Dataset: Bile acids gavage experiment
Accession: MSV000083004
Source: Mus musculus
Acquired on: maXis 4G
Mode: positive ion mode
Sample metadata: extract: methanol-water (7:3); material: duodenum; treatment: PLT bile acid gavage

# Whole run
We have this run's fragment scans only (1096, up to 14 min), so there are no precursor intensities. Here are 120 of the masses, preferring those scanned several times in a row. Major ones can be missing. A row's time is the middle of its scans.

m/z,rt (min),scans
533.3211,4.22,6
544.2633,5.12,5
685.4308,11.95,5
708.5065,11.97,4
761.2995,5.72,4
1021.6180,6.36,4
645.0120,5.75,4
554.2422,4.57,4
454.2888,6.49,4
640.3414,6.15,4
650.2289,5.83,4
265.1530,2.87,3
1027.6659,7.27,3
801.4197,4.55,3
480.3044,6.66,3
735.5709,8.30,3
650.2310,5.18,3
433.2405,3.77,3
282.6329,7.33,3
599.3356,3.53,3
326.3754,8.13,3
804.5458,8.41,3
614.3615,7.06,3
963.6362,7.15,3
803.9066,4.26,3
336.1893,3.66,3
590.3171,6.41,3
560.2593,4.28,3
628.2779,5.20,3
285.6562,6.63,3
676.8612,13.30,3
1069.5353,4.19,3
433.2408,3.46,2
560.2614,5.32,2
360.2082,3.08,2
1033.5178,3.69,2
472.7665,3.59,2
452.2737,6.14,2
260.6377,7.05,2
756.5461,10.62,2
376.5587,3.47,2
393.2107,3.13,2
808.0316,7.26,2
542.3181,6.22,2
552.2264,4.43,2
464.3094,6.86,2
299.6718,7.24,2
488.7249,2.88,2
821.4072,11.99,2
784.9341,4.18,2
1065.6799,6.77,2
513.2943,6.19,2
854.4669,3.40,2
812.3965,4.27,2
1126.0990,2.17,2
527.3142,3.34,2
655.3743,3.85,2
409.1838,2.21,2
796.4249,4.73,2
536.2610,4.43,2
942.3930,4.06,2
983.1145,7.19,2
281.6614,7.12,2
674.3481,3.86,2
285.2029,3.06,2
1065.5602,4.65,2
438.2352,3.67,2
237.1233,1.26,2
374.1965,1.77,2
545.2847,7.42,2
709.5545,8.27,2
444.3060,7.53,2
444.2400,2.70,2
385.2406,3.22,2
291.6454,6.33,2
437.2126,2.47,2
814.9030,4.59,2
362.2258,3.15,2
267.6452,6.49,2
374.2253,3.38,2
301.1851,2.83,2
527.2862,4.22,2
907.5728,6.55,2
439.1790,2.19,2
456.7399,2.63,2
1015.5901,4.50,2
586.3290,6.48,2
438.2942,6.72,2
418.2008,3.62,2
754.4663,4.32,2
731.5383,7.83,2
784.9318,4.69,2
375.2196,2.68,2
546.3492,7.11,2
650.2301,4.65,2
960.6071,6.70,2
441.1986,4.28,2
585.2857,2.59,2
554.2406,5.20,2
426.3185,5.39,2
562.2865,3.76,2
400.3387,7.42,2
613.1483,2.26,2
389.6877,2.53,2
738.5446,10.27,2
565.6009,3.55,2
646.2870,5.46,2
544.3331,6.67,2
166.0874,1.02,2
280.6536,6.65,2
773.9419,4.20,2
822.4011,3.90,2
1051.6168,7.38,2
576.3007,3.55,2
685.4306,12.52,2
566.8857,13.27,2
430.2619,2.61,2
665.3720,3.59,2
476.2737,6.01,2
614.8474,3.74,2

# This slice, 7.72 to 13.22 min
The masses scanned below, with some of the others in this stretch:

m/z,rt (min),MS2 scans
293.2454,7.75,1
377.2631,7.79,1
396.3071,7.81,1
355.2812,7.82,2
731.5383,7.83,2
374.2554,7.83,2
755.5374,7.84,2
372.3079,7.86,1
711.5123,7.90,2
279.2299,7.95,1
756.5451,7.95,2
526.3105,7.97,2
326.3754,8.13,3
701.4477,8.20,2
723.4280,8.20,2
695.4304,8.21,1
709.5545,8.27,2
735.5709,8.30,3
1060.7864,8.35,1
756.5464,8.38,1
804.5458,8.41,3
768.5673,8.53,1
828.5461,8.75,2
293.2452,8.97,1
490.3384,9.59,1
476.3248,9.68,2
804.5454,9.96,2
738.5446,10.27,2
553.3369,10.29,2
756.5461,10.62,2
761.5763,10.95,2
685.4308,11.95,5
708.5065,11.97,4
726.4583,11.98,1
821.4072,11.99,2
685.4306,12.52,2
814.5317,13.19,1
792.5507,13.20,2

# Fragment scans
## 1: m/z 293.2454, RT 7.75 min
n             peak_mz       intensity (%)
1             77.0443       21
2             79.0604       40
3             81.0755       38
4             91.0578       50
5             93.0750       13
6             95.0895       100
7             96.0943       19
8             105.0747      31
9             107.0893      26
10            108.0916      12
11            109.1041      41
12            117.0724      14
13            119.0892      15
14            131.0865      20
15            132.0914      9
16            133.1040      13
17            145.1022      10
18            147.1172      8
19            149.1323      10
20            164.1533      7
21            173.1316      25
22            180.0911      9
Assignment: Ion C19H33O2+, likely [M+H]+ of C19H32O2; structure open. Much of the strong signal is not assigned to this ion.

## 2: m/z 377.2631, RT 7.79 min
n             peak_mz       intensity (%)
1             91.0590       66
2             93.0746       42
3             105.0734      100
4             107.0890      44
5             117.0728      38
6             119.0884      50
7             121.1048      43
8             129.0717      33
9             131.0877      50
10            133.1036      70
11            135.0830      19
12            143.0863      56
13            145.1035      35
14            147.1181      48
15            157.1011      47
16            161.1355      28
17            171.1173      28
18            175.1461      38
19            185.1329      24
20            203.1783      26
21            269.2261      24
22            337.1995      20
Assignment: Composition C21H38NaO4+; not identified further. Another ion of the same compound would help confirm this. Much of the strong signal is not assigned to this ion.

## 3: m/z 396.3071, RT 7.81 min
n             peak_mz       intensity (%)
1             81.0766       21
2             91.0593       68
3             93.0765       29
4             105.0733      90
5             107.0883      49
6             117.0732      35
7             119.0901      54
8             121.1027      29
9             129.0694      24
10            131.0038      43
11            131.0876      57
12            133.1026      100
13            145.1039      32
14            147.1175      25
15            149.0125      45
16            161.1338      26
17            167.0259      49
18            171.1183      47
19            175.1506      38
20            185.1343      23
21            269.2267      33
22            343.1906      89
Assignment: Tentatively the lipid MG 20:4 (C23H38O4, [M+NH4]+). Much of the strong signal is not assigned to this ion.

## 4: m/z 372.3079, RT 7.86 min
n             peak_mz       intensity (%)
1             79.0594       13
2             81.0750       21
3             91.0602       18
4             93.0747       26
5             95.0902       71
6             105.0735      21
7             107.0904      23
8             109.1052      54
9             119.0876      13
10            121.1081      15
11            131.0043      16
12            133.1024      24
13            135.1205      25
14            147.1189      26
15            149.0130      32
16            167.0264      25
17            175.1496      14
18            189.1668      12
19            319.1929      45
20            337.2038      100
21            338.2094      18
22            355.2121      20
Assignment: Composition C21H42NO4+; not identified further. Much of the strong signal is not assigned to this ion.

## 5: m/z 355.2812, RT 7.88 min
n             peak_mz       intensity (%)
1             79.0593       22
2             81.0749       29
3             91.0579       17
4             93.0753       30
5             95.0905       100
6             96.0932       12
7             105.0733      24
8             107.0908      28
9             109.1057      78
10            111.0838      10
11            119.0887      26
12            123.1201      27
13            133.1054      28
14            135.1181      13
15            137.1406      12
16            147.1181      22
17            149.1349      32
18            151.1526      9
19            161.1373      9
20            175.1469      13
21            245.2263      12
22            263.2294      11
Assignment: Composition C21H39O4+; not identified further. Another ion of the same compound would help confirm this. Much of the strong signal is not assigned to this ion.

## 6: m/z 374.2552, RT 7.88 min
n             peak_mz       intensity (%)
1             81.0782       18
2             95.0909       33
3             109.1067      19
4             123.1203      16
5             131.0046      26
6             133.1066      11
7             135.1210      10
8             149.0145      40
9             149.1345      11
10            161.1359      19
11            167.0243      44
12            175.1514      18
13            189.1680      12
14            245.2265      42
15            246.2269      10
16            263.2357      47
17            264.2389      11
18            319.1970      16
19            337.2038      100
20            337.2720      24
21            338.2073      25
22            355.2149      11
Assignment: No annotation.

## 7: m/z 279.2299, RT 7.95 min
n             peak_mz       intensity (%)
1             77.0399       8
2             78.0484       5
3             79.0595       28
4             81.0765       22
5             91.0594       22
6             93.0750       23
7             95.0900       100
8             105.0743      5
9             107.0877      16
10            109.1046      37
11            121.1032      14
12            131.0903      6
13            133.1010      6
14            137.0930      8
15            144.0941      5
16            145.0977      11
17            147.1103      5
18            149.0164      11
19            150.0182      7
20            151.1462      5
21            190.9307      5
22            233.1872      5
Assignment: Composition C18H31O2+; not identified further. Much of the strong signal is not assigned to this ion.

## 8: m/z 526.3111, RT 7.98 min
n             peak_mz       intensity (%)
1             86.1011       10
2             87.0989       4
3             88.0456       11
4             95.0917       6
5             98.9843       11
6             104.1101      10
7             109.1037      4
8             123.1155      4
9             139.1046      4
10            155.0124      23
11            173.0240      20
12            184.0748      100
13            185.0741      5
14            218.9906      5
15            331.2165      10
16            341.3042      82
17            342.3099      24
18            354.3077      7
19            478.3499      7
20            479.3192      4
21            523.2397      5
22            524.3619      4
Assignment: Tentatively the lipid LPS 18:0 (C24H48NO9P, [M+H]+).
Annotated peaks: 98.9843: H4O4P+; 218.9906: C3H8O9P+; 341.3042: C21H41O3+ (loss of C3H8NO6P)

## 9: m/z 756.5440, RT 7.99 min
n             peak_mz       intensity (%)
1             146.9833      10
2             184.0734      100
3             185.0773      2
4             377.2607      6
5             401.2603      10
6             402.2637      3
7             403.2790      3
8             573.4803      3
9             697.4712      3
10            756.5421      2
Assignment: Ranked ion formulas (unconfirmed): C40H80NNaO8P+ 0.42.

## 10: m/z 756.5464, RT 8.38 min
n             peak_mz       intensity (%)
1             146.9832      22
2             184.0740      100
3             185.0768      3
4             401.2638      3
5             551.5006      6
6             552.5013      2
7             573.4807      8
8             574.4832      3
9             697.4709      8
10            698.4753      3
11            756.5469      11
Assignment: Composition C42H79NO8P+; not identified further.
Annotated peaks: 146.9832: C4H4O4P+; 184.0740: C5H15NO4P+; 551.5006: C35H67O4+; 756.5469: C42H79NO8P+ precursor

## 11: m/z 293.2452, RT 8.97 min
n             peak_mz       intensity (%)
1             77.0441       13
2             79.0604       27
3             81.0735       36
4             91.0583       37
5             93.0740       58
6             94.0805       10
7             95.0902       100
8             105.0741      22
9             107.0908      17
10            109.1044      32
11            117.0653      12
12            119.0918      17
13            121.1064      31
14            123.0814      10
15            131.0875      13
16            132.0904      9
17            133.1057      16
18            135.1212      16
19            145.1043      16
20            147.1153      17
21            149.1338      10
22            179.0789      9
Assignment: Ion C19H33O2+, likely [M+H]+ of C19H32O2; structure open. Much of the strong signal is not assigned to this ion.

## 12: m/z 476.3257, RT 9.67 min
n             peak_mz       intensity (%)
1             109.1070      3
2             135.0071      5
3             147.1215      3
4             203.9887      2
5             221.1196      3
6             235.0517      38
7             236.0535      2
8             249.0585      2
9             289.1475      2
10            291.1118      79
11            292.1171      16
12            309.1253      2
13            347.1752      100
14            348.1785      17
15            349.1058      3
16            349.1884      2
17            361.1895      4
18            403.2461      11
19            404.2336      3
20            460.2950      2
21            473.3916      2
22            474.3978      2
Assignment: Composition C28H47NO3P+; not identified further. Another ion of the same compound would help confirm this.
Annotated peaks: 235.0517: C12H12O3P+; 347.1752: C20H28O3P+ (loss of C8H19N)

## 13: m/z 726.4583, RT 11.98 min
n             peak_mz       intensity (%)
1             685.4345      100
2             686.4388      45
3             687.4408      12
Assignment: Ranked ion formulas (unconfirmed): C35H68NO14+ 0.09.

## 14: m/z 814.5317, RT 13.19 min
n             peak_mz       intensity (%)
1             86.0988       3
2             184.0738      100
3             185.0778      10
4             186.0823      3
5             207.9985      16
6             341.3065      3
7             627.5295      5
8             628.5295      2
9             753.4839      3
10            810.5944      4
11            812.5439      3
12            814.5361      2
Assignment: Composition C45H78NNaO8P+; not identified further. Class: Glycerophospholipids. Another ion of the same compound would help confirm this.
Annotated peaks: 207.9985: C3H8NNaO6P+; 814.5361: C45H78NNaO8P+ precursor

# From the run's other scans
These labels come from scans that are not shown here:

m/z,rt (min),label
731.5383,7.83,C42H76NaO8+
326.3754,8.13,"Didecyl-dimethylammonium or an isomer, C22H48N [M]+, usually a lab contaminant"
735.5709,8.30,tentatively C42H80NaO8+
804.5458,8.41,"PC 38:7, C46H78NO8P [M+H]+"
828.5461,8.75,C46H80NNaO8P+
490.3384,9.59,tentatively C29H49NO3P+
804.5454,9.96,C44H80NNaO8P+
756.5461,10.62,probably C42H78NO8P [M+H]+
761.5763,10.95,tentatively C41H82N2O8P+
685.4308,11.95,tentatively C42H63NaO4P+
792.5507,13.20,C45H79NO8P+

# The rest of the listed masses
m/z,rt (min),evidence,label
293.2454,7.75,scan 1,probably C19H32O2 [M+H]+ (the spectrum may be mixed)
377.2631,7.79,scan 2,probably C21H38NaO4+ (the spectrum may be mixed)
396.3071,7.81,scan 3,"tentatively MG 20:4, C23H38O4 [M+NH4]+ (the spectrum may be mixed)"
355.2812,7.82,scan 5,probably C21H39O4+ (the spectrum may be mixed)
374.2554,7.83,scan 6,not assigned
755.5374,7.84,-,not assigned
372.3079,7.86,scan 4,probably C21H42NO4+ (the spectrum may be mixed)
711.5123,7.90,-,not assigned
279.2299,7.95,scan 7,probably C18H31O2+ (the spectrum may be mixed)
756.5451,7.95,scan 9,not assigned
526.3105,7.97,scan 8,"tentatively LPS 18:0, C24H48NO9P [M+H]+"
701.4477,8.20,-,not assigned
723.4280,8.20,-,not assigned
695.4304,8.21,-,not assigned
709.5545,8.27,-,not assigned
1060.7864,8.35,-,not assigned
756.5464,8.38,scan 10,C42H79NO8P+
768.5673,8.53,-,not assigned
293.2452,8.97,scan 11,probably C19H32O2 [M+H]+ (the spectrum may be mixed)
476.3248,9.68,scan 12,probably C28H47NO3P+
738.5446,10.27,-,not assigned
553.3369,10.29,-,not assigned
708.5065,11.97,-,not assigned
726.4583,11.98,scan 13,not assigned
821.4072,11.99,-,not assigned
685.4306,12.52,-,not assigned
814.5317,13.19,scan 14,probably C45H78NNaO8P+